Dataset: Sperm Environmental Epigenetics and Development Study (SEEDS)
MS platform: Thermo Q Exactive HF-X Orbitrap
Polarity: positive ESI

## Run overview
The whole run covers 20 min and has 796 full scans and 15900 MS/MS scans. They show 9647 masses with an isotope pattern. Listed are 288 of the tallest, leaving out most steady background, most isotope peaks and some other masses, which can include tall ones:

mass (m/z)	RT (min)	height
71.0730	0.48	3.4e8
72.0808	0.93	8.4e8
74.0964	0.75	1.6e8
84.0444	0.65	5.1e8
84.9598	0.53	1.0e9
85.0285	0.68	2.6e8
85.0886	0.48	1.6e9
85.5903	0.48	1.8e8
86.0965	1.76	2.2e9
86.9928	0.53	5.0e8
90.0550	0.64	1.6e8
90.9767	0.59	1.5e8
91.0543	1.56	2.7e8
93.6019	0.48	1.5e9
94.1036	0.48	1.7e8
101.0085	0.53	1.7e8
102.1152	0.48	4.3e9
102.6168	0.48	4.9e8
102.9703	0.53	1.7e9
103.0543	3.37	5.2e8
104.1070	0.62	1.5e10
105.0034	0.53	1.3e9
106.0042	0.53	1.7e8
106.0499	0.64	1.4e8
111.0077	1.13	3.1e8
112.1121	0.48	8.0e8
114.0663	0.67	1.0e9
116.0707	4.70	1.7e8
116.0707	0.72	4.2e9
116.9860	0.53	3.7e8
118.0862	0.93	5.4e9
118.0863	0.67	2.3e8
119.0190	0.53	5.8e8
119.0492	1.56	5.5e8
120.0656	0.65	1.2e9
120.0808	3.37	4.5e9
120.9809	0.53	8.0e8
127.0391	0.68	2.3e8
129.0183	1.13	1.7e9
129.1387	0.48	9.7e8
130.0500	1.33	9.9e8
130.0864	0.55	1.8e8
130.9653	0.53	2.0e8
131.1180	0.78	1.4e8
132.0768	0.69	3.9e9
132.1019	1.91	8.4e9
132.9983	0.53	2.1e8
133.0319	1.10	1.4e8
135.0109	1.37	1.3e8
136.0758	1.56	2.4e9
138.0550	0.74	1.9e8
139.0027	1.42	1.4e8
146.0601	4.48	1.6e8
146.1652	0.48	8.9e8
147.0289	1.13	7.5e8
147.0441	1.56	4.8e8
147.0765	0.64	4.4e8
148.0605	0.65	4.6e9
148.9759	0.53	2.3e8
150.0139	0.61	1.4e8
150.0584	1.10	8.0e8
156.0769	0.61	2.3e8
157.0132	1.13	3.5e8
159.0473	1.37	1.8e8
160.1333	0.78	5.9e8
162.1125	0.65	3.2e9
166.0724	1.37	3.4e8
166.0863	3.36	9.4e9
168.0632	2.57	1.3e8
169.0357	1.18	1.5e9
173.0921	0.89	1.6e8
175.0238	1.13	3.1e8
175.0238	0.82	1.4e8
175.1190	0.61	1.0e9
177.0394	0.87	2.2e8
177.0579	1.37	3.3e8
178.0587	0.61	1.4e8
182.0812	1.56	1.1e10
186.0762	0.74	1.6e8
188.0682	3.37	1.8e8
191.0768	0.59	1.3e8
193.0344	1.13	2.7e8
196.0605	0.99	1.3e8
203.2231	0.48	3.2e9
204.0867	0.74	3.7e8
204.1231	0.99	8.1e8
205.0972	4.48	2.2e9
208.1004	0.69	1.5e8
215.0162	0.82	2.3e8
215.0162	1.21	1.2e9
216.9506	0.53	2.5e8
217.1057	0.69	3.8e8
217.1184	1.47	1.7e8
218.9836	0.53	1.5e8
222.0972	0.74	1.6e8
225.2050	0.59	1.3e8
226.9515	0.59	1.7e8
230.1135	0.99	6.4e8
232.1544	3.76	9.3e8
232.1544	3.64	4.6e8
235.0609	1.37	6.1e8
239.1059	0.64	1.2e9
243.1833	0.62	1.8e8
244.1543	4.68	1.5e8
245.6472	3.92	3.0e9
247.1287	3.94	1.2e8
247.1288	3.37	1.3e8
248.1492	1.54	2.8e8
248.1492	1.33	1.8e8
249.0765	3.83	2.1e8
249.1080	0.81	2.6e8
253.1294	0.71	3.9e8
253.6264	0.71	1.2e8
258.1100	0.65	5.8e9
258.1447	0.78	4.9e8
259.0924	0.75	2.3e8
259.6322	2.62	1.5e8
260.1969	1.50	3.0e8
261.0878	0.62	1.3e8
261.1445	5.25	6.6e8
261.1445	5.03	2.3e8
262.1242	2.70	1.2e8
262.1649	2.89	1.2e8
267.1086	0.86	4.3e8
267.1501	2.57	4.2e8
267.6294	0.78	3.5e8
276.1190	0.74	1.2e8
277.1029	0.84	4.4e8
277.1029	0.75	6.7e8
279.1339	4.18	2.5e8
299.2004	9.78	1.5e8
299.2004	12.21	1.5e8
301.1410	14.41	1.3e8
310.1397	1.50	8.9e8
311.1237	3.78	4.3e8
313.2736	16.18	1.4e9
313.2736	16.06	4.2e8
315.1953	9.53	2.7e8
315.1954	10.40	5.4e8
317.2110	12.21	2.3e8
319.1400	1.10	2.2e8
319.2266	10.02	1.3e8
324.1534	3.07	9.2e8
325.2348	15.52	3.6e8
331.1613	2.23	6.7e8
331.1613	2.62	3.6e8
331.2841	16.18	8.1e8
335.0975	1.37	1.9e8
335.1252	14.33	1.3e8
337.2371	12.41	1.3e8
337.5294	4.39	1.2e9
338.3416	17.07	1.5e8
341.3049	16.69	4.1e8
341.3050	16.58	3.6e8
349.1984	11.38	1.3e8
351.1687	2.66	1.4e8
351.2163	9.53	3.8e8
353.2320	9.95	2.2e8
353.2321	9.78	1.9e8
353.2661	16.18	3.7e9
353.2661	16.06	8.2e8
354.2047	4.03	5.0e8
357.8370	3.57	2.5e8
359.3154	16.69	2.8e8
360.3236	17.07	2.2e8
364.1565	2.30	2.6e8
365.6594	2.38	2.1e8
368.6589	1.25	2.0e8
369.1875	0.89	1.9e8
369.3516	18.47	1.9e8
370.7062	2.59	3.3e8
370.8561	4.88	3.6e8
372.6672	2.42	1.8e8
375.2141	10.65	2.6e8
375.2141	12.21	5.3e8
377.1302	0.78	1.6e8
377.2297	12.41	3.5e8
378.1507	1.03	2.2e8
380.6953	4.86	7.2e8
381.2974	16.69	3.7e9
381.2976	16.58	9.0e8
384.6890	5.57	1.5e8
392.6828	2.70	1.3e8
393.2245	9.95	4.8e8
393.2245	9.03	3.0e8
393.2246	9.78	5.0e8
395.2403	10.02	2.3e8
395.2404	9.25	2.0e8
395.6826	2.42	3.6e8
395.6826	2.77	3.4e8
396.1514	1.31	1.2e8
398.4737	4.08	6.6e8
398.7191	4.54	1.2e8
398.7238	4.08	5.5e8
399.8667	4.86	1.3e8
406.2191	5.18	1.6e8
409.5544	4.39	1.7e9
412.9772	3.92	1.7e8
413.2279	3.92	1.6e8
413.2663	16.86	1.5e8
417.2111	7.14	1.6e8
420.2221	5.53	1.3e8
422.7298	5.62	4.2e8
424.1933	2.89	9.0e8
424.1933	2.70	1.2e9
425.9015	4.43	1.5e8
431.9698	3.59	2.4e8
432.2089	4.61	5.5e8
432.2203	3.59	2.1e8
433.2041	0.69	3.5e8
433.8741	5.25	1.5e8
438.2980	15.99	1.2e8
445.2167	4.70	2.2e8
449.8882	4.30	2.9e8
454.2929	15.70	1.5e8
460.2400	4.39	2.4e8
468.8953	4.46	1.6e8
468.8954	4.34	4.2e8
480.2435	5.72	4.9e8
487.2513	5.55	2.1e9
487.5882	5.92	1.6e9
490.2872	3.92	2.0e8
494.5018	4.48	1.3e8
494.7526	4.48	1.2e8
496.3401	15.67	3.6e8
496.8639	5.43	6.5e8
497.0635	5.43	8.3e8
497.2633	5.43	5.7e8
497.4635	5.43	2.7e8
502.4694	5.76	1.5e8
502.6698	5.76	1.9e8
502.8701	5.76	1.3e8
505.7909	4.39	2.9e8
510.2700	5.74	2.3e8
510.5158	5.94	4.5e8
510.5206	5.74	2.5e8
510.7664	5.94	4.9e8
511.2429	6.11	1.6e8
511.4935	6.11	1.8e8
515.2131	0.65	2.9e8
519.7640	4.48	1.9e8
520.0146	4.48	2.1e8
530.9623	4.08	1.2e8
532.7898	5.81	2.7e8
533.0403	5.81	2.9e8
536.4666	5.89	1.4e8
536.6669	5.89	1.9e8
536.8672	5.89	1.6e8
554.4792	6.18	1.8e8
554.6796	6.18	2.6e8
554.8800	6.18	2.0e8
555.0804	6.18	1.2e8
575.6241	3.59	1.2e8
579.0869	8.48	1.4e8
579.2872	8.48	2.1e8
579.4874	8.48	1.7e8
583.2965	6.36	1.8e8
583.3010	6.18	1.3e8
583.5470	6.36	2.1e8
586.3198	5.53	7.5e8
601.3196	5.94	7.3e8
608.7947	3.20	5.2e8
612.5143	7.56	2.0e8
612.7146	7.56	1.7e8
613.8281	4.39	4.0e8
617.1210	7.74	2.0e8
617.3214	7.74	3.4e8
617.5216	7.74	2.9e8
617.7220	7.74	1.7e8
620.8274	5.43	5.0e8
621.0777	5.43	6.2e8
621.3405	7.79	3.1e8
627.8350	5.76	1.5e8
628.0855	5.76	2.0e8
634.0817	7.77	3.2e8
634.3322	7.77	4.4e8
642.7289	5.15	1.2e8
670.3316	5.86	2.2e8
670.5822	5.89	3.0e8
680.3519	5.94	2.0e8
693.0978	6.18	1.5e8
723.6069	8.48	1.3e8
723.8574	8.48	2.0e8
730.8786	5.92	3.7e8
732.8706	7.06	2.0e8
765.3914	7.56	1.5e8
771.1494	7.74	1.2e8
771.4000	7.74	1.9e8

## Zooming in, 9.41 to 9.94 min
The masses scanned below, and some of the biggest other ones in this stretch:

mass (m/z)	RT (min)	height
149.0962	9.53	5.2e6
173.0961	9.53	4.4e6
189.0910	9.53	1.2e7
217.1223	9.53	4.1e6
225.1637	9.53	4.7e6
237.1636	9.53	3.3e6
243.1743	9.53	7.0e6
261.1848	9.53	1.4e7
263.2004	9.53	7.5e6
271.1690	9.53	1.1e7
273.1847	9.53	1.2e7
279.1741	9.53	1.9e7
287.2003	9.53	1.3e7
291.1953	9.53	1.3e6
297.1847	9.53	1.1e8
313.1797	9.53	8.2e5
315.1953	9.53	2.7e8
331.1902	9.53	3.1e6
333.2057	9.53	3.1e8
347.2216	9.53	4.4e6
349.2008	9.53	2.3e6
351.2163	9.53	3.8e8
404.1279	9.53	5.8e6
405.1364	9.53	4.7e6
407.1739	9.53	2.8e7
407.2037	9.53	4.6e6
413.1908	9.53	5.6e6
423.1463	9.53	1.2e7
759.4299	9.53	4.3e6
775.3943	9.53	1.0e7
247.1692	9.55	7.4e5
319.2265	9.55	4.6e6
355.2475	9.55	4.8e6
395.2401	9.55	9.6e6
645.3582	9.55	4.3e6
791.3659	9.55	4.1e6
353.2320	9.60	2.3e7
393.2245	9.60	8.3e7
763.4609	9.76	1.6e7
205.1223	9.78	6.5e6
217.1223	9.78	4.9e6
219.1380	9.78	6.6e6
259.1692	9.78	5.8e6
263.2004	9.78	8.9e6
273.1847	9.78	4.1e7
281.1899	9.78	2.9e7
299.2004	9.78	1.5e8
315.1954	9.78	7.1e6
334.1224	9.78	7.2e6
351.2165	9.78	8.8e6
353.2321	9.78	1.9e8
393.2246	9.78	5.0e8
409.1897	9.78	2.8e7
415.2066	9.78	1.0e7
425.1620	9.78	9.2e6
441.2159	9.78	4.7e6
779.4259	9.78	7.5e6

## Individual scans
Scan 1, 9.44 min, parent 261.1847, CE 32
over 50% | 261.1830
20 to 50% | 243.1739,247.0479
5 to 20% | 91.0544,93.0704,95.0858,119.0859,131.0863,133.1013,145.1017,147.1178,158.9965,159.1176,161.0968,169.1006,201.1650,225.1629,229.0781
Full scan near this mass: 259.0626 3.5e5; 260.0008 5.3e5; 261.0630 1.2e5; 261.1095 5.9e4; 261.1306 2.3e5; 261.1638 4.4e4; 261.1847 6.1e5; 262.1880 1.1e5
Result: Precursor loses H2O to 243.1739, 2 H2O to 225.1629. Low-mass fragments fit 145.1017 C11H13+, 133.1013 C10H13+, 119.0859 C9H11+, 95.0858 C7H11+, 93.0704 C7H9+, 91.0544 C7H7+. Commonly read as 91.0544 (benzyl or tropylium), though other structures fit. No formula scored well. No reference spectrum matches.

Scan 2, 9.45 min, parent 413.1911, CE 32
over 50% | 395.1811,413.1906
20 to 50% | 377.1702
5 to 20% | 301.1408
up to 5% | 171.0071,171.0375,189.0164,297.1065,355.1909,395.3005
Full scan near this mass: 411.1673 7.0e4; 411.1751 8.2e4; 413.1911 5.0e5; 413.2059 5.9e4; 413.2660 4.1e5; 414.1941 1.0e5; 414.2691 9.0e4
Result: Precursor loses H2O to 395.1811, 2 H2O to 377.1702. No formula scored well. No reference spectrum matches.

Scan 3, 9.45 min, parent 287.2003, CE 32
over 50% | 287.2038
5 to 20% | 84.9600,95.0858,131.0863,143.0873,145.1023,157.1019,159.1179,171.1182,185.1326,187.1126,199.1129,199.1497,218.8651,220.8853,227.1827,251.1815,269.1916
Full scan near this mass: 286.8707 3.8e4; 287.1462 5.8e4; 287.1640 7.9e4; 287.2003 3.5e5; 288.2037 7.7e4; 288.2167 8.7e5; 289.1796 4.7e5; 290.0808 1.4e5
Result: Low-mass fragments fit 157.1019 C12H13+, 95.0858 C7H11+. No formula scored well. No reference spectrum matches.

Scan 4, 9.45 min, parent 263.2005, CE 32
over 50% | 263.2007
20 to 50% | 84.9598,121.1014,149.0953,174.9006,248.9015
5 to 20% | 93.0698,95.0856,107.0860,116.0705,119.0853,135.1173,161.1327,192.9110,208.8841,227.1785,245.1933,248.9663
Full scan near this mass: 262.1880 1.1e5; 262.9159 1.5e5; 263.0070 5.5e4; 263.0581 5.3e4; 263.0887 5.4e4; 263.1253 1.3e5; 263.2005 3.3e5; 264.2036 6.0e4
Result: Precursor loses 2 H2O to 227.1785. Low-mass fragments fit 161.1327 C12H17+, 135.1173 C10H15+, 121.1014 C9H13+, 119.0853 C9H11+, 107.0860 C8H11+, 95.0856 C7H11+, 93.0698 C7H9+. No formula scored well. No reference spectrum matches. The spectrum may be mixed.

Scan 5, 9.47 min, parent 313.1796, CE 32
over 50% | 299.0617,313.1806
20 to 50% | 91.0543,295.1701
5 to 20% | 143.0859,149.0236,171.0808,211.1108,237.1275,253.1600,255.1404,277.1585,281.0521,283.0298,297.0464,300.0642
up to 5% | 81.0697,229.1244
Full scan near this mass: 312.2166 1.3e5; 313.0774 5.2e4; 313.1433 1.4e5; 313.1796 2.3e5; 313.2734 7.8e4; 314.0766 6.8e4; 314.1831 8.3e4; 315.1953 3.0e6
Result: Low-mass fragments fit 143.0859 C11H11+, 91.0543 C7H7+. Commonly read as 91.0543 (benzyl or tropylium), though other structures fit. No formula scored well. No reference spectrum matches. The spectrum may be mixed.

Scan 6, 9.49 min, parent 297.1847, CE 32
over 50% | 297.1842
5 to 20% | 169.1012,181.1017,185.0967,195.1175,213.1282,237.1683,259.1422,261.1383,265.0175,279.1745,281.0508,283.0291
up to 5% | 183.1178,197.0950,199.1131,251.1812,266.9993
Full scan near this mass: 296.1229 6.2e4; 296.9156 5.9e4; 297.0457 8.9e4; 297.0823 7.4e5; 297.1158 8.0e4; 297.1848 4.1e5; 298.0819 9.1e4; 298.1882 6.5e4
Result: The ion is C20H25O2+. Another ion of the same compound would help confirm this. The spectrum may be mixed.
Peak formulas, by exact mass:
- 297.1842 = C20H25O2+ precursor
- 279.1745 = C20H23O+ (loss of H2O)
- 213.1282 = C15H17O+ (loss of C5H8O)
- 195.1175 = C15H15+
- 185.0967 = C13H13O+
- 183.1178 = C14H15+
- 181.1017 = C14H13+
- 169.1012 = C13H13+

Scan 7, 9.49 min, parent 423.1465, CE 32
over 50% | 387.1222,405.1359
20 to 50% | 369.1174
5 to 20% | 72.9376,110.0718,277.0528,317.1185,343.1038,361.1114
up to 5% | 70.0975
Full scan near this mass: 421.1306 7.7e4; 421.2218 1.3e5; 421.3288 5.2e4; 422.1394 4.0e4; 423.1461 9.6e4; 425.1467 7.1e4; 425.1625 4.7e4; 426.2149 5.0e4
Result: Precursor loses H2O to 405.1359. Low-mass fragments fit 110.0718 C5H8N3+. Commonly read as 110.0718 (histidine immonium), though other structures fit. Formula candidates: C19H21F2N4O5+ 0.16. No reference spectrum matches.

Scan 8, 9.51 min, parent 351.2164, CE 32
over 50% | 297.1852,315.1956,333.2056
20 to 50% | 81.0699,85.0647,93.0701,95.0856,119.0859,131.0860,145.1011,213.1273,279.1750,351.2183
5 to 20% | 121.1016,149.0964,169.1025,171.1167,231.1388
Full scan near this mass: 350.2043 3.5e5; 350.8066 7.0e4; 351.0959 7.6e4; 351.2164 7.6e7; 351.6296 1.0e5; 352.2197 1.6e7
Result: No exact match. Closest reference: PGB1, CCCCCC(O)C=CC1=C(CCCCCCC(=O)O)C(=O)CC1 ([M+H]+ 337.2373), shifted by +13.9793 (+O -H2). (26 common, 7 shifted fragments) So [M+H]+ of C20H30O5. Treat the relationship as a lead only.
Peak formulas, by exact mass:
- 351.2183 = C20H31O5+ precursor
- 333.2056 = C20H29O4+ (loss of H2O)
- 315.1956 = C20H27O3+ (loss of 2 H2O)
- 297.1852 = C20H25O2+ (loss of 3 H2O)
- 171.1167 = C13H15+
- 145.1011 = C11H13+
- 131.0860 = C10H11+
- 121.1016 = C9H13+
- 119.0859 = C9H11+
- 95.0856 = C7H11+
- 93.0701 = C7H9+
- 81.0699 = C6H9+

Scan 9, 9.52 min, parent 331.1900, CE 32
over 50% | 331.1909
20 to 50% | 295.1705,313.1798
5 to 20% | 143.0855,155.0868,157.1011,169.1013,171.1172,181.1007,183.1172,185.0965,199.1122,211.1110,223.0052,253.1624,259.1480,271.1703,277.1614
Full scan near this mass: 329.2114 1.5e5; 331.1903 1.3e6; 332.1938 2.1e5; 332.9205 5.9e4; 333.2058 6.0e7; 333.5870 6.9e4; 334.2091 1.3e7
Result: The ion is C20H27O4+.
Peak formulas, by exact mass:
- 331.1909 = C20H27O4+ precursor
- 313.1798 = C20H25O3+ (loss of H2O)
- 295.1705 = C20H23O2+ (loss of 2 H2O)
- 271.1703 = C18H23O2+ (loss of C2H4O2)
- 259.1480 = C20H19+
- 211.1110 = C15H15O+
- 199.1122 = C14H15O+
- 185.0965 = C13H13O+
- 183.1172 = C14H15+
- 181.1007 = C14H13+
- 171.1172 = C13H15+
- 169.1013 = C13H13+
- 157.1011 = C12H13+
- 143.0855 = C11H11+

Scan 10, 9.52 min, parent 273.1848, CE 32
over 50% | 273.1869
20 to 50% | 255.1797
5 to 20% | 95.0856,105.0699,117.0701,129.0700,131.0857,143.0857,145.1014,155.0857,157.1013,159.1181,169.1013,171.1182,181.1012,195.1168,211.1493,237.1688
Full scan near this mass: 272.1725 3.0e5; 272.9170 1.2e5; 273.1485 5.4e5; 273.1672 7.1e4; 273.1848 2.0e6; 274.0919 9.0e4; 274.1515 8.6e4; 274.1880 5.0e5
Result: Low-mass fragments fit 169.1013 C13H13+, 157.1013 C12H13+, 155.0857 C12H11+, 145.1014 C11H13+, 143.0857 C11H11+, 131.0857 C10H11+, 129.0700 C10H9+, 117.0701 C9H9+, 105.0699 C8H9+, 95.0856 C7H11+. No formula scored well. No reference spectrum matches.

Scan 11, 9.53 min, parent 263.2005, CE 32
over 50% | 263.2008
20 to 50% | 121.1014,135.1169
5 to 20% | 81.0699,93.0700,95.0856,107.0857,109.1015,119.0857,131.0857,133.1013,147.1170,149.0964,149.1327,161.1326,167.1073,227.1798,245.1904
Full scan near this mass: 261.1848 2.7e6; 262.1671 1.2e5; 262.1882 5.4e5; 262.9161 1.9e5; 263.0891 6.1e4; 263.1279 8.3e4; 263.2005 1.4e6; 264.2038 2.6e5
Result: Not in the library, but it fragments like FA 18:4 offset by -14.0157 = -CH2. (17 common, 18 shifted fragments) So [M+H]+ of C17H26O2. Reads as one CH2 fewer (demethylated form or lower homolog). Treat the relationship as a lead only.
Peak formulas, by exact mass:
- 263.2008 = C17H27O2+ precursor
- 245.1904 = C17H25O+ (loss of H2O)
- 227.1798 = C17H23+ (loss of 2 H2O)
- 167.1073 = C10H15O2+ (loss of C7H12)
- 161.1326 = C12H17+
- 149.1327 = C11H17+
- 149.0964 = C10H13O+
- 147.1170 = C11H15+
- 135.1169 = C10H15+
- 133.1013 = C10H13+
- 131.0857 = C10H11+
- 121.1014 = C9H13+
- 119.0857 = C9H11+
- 109.1015 = C8H13+
- 107.0857 = C8H11+
- 95.0856 = C7H11+
- 93.0700 = C7H9+
- 81.0699 = C6H9+

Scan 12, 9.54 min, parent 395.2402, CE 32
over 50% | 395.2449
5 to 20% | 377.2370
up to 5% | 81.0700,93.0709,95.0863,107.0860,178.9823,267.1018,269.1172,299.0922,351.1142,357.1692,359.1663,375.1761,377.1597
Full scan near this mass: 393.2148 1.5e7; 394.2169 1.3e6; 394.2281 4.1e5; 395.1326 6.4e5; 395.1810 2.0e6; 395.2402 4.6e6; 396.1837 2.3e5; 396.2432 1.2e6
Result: Low-mass fragments fit 107.0860 C8H11+, 81.0700 C6H9+. No formula scored well. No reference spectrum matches.

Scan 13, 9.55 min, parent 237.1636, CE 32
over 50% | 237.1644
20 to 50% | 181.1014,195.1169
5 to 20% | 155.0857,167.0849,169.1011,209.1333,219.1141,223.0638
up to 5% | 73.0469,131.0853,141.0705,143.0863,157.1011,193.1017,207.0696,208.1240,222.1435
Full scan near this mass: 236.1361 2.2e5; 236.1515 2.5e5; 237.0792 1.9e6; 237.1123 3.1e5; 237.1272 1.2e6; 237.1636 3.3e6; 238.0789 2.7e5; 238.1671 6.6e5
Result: The ion is C18H21+.
Peak formulas, by exact mass:
- 237.1644 = C18H21+ precursor
- 209.1333 = C16H17+ (loss of C2H4)
- 208.1240 = C16H16+•
- 195.1169 = C15H15+ (loss of C3H6)
- 193.1017 = C15H13+ (loss of C3H8)
- 181.1014 = C14H13+ (loss of C4H8)
- 169.1011 = C13H13+ (loss of C5H8)
- 167.0849 = C13H11+ (loss of C5H10)
- 157.1011 = C12H13+ (loss of C6H8)
- 155.0857 = C12H11+ (loss of C6H10)
- 143.0863 = C11H11+ (loss of C7H10)
- 141.0705 = C11H9+ (loss of C7H12)
- 131.0853 = C10H11+

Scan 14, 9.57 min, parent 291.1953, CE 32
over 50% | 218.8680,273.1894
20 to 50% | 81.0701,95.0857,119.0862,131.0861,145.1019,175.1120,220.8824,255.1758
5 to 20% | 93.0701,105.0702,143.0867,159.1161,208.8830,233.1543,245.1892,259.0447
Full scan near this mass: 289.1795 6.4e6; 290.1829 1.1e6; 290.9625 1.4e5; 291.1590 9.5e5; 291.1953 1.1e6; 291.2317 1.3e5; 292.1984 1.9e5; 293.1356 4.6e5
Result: The ion is C18H27O3+. The spectrum may be mixed.

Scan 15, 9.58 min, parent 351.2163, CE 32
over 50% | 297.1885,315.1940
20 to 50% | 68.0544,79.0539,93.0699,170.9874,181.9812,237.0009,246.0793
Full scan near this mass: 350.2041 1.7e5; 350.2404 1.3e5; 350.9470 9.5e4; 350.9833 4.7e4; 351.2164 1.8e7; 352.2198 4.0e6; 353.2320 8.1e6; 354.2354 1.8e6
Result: The ion is C20H31O5+. This scan alone may not settle the call.

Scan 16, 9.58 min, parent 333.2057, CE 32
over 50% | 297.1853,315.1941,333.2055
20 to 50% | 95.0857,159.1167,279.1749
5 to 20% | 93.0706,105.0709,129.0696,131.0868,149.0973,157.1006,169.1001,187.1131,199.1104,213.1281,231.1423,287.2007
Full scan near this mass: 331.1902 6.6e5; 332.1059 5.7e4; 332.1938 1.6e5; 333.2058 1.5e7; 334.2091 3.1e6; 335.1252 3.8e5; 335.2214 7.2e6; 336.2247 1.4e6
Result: Appears at about the same time as scan 8, and the two masses fit one molecule, C20H30O5, as [M+H]+ there and [M+H-H2O]+ here. The ion is then C20H29O4+.
Peak formulas, by exact mass:
- 333.2055 = C20H29O4+ precursor
- 297.1853 = C20H25O2+ (loss of 2 H2O)
- 287.2007 = C19H27O2+ (loss of CH2O2)
- 279.1749 = C20H23O+ (loss of 3 H2O)
- 213.1281 = C15H17O+
- 159.1167 = C12H15+
- 157.1006 = C12H13+
- 129.0696 = C10H9+
- 105.0709 = C8H9+
- 95.0857 = C7H11+
- 93.0706 = C7H9+

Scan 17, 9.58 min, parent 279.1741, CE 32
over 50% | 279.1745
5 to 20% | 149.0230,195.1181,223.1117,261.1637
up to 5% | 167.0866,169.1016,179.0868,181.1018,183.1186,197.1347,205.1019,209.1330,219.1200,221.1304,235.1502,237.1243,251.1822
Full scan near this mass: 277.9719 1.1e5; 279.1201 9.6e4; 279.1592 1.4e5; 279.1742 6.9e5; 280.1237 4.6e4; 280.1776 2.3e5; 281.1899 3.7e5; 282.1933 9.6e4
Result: Elutes with scan 8, which has this ion among its fragments, so it may be a piece broken off in the ion source. From this scan alone: The ion is C20H23O+. Another ion of the same compound would help confirm this.

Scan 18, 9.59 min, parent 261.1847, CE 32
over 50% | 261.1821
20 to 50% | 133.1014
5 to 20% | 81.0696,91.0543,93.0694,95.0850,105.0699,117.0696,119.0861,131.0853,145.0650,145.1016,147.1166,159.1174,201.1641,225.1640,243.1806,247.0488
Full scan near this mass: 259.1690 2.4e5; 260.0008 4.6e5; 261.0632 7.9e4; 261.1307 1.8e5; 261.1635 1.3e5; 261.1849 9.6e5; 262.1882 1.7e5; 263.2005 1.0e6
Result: Precursor loses 2 H2O to 225.1640, C2H4O2 to 201.1641. Low-mass fragments fit 159.1174 C12H15+, 147.1166 C11H15+, 145.1016 C11H13+, 133.1014 C10H13+, 131.0853 C10H11+, 119.0861 C9H11+, 117.0696 C9H9+, 105.0699 C8H9+, 95.0850 C7H11+, 93.0694 C7H9+, 91.0543 C7H7+, 81.0696 C6H9+. Commonly read as 91.0543 (benzyl or tropylium), though other structures fit. No formula scored well. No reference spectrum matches.

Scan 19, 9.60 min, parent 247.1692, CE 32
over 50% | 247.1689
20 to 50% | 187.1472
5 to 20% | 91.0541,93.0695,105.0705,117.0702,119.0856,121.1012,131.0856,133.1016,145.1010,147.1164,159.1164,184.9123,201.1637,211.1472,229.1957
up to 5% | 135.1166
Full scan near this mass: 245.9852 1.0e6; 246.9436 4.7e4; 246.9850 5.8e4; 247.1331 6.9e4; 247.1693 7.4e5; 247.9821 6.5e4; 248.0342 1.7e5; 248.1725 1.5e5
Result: The ion is C16H23O2+.
Peak formulas, by exact mass:
- 247.1689 = C16H23O2+ precursor
- 201.1637 = C15H21+ (loss of CH2O2)
- 159.1164 = C12H15+ (loss of C4H8O2)
- 147.1164 = C11H15+
- 145.1010 = C11H13+
- 135.1166 = C10H15+
- 133.1016 = C10H13+
- 131.0856 = C10H11+
- 121.1012 = C9H13+
- 119.0856 = C9H11+
- 117.0702 = C9H9+
- 105.0705 = C8H9+
- 93.0695 = C7H9+
- 91.0541 = C7H7+

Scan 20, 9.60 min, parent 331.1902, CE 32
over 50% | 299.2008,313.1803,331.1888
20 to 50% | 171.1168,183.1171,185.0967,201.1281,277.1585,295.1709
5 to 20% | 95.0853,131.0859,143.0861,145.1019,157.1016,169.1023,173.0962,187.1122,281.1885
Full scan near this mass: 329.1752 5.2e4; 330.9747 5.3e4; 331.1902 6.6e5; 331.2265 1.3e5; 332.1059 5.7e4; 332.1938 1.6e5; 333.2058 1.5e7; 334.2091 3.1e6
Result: The ion is C20H27O4+.
Peak formulas, by exact mass:
- 331.1888 = C20H27O4+ precursor
- 313.1803 = C20H25O3+ (loss of H2O)
- 277.1585 = C20H21O+ (loss of 3 H2O)
- 201.1281 = C14H17O+
- 187.1122 = C13H15O+
- 185.0967 = C13H13O+
- 183.1171 = C14H15+
- 173.0962 = C12H13O+
- 171.1168 = C13H15+
- 169.1023 = C13H13+
- 157.1016 = C12H13+
- 145.1019 = C11H13+
- 143.0861 = C11H11+
- 131.0859 = C10H11+
- 95.0853 = C7H11+

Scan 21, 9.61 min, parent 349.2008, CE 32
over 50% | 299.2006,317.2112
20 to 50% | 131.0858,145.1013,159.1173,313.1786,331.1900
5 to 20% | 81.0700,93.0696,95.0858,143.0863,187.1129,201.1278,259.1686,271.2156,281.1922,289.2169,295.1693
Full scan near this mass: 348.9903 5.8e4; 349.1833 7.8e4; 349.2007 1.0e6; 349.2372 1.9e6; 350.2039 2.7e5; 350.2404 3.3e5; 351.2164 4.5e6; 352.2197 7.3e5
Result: The ion is C20H29O5+. The spectrum may be mixed.
Peak formulas, by exact mass:
- 331.1900 = C20H27O4+ (loss of H2O)
- 295.1693 = C20H23O2+ (loss of 3 H2O)
- 259.1686 = C17H23O2+ (loss of C3H6O3)
- 201.1278 = C14H17O+
- 159.1173 = C12H15+
- 145.1013 = C11H13+
- 143.0863 = C11H11+
- 131.0858 = C10H11+
- 95.0858 = C7H11+
- 93.0696 = C7H9+
- 81.0700 = C6H9+

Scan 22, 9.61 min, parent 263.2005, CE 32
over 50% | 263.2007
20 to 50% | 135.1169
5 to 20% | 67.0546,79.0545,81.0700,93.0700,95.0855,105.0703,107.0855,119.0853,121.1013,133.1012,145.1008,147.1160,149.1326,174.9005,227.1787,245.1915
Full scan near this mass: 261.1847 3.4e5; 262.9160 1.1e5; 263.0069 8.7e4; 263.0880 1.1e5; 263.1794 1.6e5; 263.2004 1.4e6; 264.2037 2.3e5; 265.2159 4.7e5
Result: Tentatively the lipid FA 17:3;O (C17H28O3, [M+H-H2O]+).
Peak formulas, by exact mass:
- 263.2007 = C17H27O2+ precursor
- 227.1787 = C17H23+ (loss of 2 H2O)
- 149.1326 = C11H17+
- 147.1160 = C11H15+
- 145.1008 = C11H13+
- 135.1169 = C10H15+
- 133.1012 = C10H13+
- 121.1013 = C9H13+
- 119.0853 = C9H11+
- 107.0855 = C8H11+
- 105.0703 = C8H9+
- 95.0855 = C7H11+
- 93.0700 = C7H9+
- 81.0700 = C6H9+
- 79.0545 = C6H7+
- 67.0546 = C5H7+

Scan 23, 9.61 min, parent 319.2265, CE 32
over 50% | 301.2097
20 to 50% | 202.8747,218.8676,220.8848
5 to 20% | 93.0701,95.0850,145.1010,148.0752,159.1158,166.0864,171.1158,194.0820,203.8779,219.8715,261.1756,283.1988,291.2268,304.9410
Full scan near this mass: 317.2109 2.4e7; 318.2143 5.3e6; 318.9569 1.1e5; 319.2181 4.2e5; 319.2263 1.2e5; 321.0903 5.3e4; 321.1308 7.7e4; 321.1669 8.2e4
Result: Low-mass fragments fit 145.1010 C11H13+, 95.0850 C7H11+, 93.0701 C7H9+. No formula scored well. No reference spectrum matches. The spectrum may be mixed.

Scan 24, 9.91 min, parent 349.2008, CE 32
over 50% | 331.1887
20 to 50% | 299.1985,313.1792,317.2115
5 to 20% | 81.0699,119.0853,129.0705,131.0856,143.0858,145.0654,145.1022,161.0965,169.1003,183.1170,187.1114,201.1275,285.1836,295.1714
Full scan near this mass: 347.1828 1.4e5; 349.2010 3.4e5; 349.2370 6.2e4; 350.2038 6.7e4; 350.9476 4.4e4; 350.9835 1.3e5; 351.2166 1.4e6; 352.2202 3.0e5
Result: Precursor loses 2 H2O to 313.1792. Low-mass fragments fit 143.0858 C11H11+, 131.0856 C10H11+, 129.0705 C10H9+, 119.0853 C9H11+, 81.0699 C6H9+. No formula scored well. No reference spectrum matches.

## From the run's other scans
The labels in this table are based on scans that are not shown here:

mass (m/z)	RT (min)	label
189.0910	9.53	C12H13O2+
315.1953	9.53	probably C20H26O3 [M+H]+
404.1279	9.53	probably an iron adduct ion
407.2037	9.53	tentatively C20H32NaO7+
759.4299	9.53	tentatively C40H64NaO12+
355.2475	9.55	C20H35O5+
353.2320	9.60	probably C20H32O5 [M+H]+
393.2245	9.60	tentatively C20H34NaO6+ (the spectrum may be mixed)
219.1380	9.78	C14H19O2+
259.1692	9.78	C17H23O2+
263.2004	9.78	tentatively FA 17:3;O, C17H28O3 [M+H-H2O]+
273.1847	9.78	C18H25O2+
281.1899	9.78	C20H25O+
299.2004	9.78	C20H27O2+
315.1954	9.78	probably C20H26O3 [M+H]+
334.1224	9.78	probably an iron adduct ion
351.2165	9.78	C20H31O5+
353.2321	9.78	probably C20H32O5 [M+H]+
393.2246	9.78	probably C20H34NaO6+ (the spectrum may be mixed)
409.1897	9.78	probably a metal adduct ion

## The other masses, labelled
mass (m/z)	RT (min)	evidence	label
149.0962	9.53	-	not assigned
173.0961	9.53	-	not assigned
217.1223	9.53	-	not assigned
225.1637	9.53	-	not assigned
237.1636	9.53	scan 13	C18H21+
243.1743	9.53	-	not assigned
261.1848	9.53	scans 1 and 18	not assigned
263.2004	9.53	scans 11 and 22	tentatively FA 17:3;O, C17H28O3 [M+H-H2O]+
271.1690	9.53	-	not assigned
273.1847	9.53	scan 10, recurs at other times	not assigned (perhaps background, or a peak's tail)
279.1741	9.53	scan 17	probably C20H23O+
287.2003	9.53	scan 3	not assigned
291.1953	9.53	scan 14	probably C18H27O3+ (the spectrum may be mixed)
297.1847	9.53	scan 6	probably C20H25O2+ (the spectrum may be mixed)
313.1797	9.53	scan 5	not assigned
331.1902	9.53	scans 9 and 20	C20H27O4+
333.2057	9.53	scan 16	C20H29O4+
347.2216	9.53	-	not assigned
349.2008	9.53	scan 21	C20H29O5+ (the spectrum may be mixed)
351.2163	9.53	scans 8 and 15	probably C20H30O5 [M+H]+
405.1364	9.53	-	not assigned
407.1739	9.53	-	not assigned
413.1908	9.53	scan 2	not assigned
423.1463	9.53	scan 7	not assigned
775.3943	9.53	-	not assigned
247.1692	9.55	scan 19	C16H23O2+
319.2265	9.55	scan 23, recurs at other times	not assigned (perhaps background, or a peak's tail)
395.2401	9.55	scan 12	not assigned
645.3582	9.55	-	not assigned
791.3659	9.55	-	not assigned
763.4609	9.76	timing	probably [2M+Na]+ of the molecule that gives 393.2246 (C20H34O6)
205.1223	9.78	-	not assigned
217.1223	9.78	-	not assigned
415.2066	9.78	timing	probably [M+2Na-H]+ of the molecule that gives 393.2246 (C20H34O6)
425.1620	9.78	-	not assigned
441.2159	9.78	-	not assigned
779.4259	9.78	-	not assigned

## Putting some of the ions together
- At 9.78 min, 3 masses probably come from one molecule, C20H34O6: 393.2246 [M+Na]+, 415.2066 [M+2Na-H]+ and 763.4609 [2M+Na]+.